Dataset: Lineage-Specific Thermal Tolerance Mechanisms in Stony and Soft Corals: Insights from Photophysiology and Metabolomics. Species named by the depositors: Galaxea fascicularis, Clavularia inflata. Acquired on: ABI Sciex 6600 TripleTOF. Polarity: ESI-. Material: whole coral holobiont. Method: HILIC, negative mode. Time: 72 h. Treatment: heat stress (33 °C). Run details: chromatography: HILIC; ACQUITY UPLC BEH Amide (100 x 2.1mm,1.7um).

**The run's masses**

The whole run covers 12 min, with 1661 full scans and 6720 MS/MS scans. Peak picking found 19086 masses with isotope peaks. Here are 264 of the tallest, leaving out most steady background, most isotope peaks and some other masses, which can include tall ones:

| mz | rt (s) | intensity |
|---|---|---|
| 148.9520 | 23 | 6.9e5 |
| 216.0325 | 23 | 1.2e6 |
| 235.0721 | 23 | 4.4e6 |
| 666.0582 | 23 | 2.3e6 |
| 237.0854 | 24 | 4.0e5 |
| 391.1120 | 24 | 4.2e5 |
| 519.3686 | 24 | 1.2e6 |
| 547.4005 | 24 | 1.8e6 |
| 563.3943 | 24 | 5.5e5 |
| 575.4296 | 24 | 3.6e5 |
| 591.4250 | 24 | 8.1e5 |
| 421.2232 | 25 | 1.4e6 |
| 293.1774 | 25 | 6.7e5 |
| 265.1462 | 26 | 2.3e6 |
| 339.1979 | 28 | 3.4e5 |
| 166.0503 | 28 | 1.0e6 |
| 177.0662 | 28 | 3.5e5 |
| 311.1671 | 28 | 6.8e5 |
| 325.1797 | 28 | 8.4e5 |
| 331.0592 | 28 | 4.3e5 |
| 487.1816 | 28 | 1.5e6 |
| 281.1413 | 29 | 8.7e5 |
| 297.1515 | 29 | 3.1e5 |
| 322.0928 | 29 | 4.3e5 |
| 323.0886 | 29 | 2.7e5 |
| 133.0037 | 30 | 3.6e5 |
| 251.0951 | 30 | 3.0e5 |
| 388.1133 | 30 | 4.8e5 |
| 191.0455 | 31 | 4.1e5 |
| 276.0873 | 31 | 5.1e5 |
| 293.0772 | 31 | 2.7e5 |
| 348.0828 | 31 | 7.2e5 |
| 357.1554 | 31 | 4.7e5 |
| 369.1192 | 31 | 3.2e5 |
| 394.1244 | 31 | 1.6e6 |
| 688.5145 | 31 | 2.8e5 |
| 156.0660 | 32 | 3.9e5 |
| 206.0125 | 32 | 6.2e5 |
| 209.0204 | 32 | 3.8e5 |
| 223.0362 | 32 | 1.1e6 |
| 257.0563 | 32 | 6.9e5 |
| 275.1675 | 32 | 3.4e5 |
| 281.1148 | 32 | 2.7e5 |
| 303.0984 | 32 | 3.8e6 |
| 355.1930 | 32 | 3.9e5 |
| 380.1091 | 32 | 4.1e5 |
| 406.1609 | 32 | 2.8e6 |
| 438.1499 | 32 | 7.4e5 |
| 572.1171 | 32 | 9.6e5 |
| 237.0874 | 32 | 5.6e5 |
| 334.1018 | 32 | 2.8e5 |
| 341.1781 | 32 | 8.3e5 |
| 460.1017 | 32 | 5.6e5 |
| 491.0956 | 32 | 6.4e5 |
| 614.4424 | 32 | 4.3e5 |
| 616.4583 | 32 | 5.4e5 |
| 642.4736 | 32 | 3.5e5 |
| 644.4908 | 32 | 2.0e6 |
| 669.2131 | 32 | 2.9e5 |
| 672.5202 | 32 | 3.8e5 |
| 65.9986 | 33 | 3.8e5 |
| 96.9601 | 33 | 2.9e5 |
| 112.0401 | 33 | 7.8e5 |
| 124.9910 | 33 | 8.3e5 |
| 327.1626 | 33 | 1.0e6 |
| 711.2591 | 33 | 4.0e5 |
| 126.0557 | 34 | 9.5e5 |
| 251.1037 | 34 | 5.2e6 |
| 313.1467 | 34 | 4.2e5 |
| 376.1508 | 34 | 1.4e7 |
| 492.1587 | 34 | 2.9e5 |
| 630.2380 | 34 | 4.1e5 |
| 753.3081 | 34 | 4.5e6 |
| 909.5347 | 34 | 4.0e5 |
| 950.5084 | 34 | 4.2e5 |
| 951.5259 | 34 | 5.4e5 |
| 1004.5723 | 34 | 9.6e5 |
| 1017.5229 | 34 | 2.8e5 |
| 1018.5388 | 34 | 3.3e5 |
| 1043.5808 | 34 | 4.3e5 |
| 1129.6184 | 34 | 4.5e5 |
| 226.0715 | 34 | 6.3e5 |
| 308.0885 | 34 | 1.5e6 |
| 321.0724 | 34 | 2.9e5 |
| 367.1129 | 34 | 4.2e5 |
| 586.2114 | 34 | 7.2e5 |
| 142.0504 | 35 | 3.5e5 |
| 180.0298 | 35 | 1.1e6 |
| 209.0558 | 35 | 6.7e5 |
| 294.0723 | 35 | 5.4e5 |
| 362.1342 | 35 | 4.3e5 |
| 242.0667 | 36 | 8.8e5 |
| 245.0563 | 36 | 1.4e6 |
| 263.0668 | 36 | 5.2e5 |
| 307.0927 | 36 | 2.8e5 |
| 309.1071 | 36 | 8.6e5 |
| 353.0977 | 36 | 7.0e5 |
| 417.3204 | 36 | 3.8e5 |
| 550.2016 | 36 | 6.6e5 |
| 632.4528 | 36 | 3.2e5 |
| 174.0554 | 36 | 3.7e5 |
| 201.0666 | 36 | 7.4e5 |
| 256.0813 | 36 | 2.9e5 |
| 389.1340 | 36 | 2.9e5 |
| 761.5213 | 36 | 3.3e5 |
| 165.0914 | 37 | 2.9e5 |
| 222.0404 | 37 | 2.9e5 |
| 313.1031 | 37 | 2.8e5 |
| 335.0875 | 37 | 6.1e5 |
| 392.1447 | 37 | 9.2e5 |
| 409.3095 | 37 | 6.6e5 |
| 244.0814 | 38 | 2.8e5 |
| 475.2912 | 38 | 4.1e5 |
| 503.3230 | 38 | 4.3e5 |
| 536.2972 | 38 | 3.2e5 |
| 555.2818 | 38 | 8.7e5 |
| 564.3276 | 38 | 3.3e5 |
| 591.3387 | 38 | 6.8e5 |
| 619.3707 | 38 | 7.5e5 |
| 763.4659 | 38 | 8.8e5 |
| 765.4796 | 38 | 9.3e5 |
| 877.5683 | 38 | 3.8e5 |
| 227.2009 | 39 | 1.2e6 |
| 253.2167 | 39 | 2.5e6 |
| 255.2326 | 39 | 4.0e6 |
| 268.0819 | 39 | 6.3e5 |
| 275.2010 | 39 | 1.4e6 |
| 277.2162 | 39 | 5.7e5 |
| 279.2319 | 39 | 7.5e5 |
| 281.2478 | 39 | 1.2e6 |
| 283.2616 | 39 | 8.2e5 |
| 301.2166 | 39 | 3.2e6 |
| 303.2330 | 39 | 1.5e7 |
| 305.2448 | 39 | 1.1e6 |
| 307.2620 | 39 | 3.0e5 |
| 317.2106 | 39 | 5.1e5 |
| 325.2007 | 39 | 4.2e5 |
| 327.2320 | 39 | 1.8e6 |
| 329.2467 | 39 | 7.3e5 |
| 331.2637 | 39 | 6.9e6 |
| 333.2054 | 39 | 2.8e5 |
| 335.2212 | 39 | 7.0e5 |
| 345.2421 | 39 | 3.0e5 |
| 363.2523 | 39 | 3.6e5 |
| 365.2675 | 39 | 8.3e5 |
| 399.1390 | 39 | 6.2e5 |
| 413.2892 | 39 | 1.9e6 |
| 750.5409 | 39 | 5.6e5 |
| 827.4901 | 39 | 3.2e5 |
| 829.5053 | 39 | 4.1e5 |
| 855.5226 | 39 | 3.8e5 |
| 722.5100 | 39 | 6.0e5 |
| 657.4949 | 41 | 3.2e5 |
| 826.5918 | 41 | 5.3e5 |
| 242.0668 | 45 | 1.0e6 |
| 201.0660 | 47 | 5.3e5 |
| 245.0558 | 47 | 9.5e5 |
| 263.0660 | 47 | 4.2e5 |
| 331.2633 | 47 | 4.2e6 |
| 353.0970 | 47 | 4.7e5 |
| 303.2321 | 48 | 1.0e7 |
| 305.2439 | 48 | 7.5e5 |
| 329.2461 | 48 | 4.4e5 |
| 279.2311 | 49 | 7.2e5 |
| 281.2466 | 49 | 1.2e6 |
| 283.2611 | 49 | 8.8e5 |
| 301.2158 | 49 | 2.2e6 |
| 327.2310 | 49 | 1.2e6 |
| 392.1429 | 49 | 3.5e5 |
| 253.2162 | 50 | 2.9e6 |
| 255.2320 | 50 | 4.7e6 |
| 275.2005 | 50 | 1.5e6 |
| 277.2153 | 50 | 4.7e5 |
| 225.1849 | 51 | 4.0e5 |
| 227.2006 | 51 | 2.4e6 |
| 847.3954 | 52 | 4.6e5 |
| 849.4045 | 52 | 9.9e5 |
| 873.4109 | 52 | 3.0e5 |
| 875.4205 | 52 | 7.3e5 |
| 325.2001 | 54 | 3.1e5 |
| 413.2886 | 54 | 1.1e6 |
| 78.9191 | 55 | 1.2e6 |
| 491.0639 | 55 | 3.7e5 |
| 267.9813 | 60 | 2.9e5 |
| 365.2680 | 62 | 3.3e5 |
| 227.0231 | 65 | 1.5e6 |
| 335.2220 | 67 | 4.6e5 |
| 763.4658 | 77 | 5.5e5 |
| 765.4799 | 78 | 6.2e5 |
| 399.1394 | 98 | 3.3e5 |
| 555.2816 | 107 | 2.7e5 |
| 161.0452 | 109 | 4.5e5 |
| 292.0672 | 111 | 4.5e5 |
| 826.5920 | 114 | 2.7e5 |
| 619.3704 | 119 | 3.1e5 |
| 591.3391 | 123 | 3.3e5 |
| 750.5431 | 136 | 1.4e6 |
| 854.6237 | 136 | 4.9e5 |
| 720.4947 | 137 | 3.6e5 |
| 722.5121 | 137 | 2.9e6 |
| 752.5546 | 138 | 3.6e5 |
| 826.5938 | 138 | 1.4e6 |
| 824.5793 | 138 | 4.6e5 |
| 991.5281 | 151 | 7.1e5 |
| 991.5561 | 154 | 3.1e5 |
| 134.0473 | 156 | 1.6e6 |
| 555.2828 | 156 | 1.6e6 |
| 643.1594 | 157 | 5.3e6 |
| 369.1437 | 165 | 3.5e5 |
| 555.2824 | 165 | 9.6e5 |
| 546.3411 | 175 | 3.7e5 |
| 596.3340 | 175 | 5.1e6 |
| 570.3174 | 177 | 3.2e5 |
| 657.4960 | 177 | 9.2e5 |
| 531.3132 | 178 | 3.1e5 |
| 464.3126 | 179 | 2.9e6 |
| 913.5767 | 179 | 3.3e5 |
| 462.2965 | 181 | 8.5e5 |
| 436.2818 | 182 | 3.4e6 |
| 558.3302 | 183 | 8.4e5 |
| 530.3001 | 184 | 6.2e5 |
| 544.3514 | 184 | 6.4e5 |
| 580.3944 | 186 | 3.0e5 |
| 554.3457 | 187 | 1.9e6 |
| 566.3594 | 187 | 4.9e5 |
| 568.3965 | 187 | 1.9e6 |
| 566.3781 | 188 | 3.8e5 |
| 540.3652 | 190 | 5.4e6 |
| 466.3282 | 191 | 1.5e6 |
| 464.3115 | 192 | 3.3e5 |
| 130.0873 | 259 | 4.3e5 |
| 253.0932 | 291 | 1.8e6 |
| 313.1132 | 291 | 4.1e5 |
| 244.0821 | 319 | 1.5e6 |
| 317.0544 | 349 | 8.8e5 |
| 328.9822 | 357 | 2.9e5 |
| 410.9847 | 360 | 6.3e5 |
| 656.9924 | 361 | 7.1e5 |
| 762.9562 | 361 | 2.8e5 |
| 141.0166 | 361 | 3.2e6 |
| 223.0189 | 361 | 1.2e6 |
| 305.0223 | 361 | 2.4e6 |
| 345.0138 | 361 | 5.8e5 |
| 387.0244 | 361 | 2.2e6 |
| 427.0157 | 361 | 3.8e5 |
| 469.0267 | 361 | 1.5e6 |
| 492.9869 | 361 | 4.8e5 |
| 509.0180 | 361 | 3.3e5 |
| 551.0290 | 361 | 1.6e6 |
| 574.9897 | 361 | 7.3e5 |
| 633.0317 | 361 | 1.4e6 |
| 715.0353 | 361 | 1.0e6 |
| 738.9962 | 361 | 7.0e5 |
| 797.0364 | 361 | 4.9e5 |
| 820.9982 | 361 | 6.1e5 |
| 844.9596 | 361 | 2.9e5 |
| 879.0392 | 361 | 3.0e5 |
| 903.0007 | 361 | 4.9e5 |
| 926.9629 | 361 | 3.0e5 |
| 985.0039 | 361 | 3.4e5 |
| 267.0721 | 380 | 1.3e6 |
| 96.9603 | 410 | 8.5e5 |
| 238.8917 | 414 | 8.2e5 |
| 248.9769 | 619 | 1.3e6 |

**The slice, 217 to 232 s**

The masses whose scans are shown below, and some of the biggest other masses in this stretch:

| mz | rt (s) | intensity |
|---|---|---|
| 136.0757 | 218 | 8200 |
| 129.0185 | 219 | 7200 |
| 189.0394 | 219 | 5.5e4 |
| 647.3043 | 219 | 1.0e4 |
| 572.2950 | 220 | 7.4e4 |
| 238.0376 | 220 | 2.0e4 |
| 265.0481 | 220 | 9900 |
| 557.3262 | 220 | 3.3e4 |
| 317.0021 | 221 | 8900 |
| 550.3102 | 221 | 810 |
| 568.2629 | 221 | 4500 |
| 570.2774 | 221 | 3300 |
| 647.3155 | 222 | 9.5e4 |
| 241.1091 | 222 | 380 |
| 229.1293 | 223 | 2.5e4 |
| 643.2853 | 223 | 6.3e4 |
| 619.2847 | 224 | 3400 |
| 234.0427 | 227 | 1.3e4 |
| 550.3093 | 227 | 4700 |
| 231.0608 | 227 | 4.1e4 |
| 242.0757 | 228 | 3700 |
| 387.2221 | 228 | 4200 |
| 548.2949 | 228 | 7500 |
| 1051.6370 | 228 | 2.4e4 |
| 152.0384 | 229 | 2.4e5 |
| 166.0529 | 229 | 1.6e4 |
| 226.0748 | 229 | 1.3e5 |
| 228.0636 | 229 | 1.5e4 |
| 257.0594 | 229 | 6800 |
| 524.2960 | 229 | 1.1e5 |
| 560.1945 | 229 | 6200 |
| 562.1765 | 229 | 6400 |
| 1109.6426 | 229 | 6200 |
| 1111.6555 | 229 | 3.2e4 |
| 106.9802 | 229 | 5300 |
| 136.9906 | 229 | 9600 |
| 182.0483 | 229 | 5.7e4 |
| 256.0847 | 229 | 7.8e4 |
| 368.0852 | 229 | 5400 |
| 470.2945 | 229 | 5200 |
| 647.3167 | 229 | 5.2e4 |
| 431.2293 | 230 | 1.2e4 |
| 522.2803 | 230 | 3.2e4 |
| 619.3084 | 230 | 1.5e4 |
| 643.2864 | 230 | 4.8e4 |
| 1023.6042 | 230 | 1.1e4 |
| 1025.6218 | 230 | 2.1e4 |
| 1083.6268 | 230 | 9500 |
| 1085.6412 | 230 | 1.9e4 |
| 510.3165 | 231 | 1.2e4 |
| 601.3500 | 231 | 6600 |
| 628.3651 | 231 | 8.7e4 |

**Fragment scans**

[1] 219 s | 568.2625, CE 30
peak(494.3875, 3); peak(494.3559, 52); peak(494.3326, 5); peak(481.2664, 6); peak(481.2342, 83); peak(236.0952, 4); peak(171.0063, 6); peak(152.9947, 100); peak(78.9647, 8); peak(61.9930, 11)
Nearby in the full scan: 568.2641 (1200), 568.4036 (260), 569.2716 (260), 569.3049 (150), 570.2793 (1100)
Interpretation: A weak lead: LPS 22:6, C28H44NO9P, [M-H]-. This scan alone may not settle the call.
Peak assignments: m/z 481.2342 C25H38O7P- (C3H5NO2 lost) | m/z 236.0952 C12H14NO4- | m/z 171.0063 C3H8O6P- | m/z 152.9947 C3H6O5P-

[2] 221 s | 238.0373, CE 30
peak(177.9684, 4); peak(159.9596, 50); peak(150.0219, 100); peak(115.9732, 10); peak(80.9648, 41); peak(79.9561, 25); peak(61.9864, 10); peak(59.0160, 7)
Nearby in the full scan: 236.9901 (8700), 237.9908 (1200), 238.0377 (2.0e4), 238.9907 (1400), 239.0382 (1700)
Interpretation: Likely inorganic or metal-containing ion. This scan alone may not settle the call.

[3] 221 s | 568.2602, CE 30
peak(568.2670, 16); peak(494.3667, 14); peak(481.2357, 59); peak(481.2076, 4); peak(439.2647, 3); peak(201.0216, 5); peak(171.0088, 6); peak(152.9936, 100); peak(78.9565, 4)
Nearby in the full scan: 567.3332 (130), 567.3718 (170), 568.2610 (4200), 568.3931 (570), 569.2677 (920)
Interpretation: Ion formula C28H43NO9P-; adduct and structure open. Much of the strong signal is not assigned to this ion.

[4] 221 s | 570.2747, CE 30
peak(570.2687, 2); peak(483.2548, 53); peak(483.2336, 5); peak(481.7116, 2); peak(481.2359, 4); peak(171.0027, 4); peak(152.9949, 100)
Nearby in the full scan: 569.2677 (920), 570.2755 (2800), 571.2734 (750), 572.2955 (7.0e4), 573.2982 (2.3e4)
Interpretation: Tentative composition C28H43NO9P-. What was isolated is the M+2 isotope of that ion.

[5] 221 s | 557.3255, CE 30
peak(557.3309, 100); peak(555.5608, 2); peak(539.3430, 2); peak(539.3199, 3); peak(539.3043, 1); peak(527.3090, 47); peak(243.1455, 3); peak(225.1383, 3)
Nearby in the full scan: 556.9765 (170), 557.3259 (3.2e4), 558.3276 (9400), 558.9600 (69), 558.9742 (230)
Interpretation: Tentative composition C25H45N6O8-. This scan alone may not settle the call.

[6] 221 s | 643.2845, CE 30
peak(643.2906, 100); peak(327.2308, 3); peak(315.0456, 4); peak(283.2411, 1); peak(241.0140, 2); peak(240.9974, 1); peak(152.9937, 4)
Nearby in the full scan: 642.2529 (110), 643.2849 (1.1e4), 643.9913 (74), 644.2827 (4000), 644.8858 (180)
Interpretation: Ion formula C31H48O12P-; adduct and structure open. Class: Glycerophospholipids.
Peak assignments: m/z 643.2906 precursor | m/z 283.2411 C21H31-

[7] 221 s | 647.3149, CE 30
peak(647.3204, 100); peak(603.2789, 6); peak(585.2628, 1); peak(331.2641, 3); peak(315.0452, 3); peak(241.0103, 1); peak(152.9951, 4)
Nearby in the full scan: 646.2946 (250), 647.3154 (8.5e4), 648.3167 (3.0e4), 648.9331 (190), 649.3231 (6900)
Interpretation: Ion formula C31H52O12P-; adduct and structure open. This scan alone may not settle the call.

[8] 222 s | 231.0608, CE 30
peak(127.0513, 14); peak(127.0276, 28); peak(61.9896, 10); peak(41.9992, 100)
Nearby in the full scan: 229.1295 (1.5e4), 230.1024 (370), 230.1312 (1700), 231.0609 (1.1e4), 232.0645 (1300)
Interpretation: C8H11N2O6-; most likely C8H12N2O6 as [M-H]-. No structure assigned. This scan alone may not settle the call.
Peak assignments: m/z 127.0513 C5H7N2O2- (C3H4O4 lost) | m/z 41.9992 CNO- (C7H11NO5 lost)

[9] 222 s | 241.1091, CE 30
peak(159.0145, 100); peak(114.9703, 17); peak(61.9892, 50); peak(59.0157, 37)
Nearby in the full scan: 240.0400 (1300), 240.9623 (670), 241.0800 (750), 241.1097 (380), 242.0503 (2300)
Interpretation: Tentative composition C12H17O5-. This scan alone may not settle the call. Much of the strong signal is not assigned to this ion. The spectrum may be mixed.

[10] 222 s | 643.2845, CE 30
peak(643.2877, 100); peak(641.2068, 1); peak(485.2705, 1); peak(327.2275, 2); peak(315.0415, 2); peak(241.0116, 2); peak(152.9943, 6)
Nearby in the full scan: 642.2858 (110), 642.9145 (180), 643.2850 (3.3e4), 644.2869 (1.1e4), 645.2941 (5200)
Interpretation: Likely the lipid LPI 22:6 (C31H49O12P, [M-H]-). This scan alone may not settle the call.
Peak assignments: m/z 643.2877 precursor | m/z 152.9943 C3H6O5P-

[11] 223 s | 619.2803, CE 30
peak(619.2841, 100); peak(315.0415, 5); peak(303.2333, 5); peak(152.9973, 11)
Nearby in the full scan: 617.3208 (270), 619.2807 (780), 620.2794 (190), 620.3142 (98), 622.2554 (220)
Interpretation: Ion formula C29H48O12P-; adduct and structure open. This scan alone may not settle the call.
Peak assignments: m/z 619.2841 precursor | m/z 303.2333 C20H31O2- | m/z 152.9973 C3H6O5P-

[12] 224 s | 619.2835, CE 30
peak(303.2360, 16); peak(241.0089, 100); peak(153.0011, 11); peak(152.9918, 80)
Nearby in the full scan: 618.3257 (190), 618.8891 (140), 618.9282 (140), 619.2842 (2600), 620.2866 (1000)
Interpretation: Ion formula C29H48O12P-; adduct and structure open.

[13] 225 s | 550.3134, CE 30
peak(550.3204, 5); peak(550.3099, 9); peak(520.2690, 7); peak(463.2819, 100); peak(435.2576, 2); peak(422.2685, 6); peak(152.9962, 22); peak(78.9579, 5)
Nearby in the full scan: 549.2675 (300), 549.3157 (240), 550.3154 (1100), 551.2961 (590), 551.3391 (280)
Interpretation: C26H49NO9P-; most likely C26H50NO9P as [M-H]-. No structure assigned. Class: Glycerophospholipids.
Peak assignments: m/z 550.3204 precursor | m/z 550.3099 precursor | m/z 520.2690 C24H43NO9P- (C2H6 lost) | m/z 463.2819 C23H44O7P- (C3H5NO2 lost) | m/z 422.2685 C20H41NO6P- (C6H8O3 lost) | m/z 152.9962 C3H6O5P- | m/z 78.9579 O3P-

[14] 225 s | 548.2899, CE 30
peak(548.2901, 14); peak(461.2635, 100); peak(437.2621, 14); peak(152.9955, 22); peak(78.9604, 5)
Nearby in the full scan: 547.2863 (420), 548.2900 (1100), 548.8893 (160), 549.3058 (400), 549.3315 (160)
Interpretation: Tentative composition C26H47NO9P-.

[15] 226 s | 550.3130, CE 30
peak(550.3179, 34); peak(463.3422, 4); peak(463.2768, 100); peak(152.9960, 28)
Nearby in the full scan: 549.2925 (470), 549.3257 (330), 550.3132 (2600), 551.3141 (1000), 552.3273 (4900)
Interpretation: Ion formula C26H49NO9P-; adduct and structure open. This scan alone may not settle the call.

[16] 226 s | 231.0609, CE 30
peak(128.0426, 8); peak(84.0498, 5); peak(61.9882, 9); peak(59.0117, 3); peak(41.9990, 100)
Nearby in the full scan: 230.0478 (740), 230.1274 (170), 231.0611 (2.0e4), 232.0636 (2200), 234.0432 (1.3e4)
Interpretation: Tentative composition C8H11N2O6-.
Peak assignments: m/z 41.9990 CNO- (C7H11NO5 lost)

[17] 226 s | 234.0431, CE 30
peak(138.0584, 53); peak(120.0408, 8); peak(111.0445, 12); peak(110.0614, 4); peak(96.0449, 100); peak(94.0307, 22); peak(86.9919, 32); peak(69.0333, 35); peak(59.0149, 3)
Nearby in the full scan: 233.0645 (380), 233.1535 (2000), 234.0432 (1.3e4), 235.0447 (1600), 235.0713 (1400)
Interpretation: C8H12NO5S-; most likely C8H13NO5S as [M-H]-. No structure assigned. This scan alone may not settle the call.
Peak assignments: m/z 111.0445 C6H7O2- (C2H5NO3S lost) | m/z 96.0449 C5H6NO- (C3H6O4S lost) | m/z 94.0307 C5H4NO- (C3H8O4S lost) | m/z 86.9919 C3H3OS- (C5H9NO4 lost) | m/z 69.0333 C4H5O- (C4H7NO4S lost)

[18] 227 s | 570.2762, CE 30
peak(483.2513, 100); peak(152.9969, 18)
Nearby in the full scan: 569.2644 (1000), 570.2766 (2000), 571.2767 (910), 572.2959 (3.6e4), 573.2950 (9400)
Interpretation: Likely the lipid LPS 22:5 (C28H46NO9P, [M-H]-).
Peak assignments: m/z 483.2513 C25H40O7P- (C3H5NO2 lost) | m/z 152.9969 C3H6O5P-

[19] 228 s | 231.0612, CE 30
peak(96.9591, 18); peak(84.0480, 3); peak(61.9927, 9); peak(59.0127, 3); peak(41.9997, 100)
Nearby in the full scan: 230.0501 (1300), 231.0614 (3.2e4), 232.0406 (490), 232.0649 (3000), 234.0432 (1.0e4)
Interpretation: C8H11N2O6-; most likely C8H12N2O6 as [M-H]-. No structure assigned. This scan alone may not settle the call.
Peak assignments: m/z 41.9997 CNO- (C7H11NO5 lost)

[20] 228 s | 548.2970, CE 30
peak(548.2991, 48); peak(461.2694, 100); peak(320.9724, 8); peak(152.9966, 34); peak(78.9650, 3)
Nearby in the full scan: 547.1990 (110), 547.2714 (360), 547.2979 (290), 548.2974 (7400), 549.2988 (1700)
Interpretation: C26H47NO9P-; most likely C26H48NO9P as [M-H]-. No structure assigned. Class: Glycerophospholipids.
Peak assignments: m/z 548.2991 precursor | m/z 461.2694 C23H42O7P- (C3H5NO2 lost) | m/z 152.9966 C3H6O5P-

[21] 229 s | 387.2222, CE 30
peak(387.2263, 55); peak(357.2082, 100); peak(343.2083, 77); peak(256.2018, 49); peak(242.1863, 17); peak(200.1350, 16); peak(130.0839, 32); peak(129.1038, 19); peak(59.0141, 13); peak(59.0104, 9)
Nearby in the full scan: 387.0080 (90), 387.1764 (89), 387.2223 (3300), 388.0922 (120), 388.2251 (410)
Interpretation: Tentative composition C17H31N4O6-. This scan alone may not settle the call.
Peak assignments: m/z 387.2263 precursor | m/z 256.2018 C13H26N3O2- (C4H5NO4 lost) | m/z 242.1863 C12H24N3O2- (C5H7NO4 lost) | m/z 129.1038 C6H13N2O- | m/z 59.0141 C2H3O2-

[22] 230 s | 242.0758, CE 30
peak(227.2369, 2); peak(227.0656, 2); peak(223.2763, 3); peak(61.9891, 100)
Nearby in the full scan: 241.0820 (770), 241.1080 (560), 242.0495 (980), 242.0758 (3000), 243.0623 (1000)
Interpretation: Tentative composition C9H12N3O5-. This scan alone may not settle the call.

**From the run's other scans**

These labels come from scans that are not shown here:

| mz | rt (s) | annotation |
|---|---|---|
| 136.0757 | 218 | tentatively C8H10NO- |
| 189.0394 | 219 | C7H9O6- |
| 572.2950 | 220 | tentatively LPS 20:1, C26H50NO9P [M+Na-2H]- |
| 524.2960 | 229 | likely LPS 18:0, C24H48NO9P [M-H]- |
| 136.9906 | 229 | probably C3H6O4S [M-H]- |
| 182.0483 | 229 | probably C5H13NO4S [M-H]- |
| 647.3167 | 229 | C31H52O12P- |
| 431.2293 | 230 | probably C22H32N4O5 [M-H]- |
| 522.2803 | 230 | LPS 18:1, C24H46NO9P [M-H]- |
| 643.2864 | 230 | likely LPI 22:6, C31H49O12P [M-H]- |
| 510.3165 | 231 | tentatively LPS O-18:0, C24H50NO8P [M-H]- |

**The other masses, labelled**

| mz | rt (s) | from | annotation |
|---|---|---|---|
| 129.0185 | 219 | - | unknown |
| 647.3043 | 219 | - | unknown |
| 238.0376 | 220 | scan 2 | probably an inorganic or metal-containing ion |
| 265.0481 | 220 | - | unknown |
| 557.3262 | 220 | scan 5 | tentatively C25H45N6O8- |
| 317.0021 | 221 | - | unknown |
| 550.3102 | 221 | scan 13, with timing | probably [M-H]- of the molecule that gives 572.2950 (tentatively LPS 20:1) |
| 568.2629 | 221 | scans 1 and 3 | tentatively LPS 22:6, C28H44NO9P [M-H]- |
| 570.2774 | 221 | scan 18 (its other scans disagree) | likely LPS 22:5, C28H46NO9P [M-H]- |
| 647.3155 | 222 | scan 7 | probably C31H52O12P- |
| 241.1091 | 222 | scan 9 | tentatively C12H17O5- (the spectrum may be mixed) |
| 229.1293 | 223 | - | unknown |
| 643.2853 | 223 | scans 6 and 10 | likely LPI 22:6, C31H49O12P [M-H]- |
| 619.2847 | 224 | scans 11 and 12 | probably C29H48O12P- |
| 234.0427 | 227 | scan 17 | probably C8H13NO5S [M-H]- |
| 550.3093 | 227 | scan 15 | probably C26H49NO9P- |
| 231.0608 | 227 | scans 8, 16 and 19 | probably C8H12N2O6 [M-H]- |
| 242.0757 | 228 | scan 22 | tentatively C9H12N3O5- |
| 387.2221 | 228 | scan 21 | tentatively C17H31N4O6- |
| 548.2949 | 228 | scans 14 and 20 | probably C26H48NO9P [M-H]- |
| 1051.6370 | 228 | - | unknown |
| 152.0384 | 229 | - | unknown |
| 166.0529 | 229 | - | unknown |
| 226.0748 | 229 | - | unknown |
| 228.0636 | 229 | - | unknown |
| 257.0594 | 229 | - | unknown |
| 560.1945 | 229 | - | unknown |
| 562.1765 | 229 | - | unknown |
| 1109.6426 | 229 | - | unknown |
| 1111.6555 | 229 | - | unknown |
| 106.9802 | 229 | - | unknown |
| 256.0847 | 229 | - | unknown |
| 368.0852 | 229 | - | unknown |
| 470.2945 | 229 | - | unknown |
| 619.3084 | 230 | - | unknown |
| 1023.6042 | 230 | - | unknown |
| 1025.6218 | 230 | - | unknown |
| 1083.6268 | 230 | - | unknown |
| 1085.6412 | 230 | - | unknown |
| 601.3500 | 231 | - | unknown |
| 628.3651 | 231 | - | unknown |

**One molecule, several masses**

- At 220 s, 2 masses probably come from one molecule, tentatively LPS 20:1 (C26H50NO9P): 572.2950 [M+Na-2H]- and 550.3102 [M-H]-.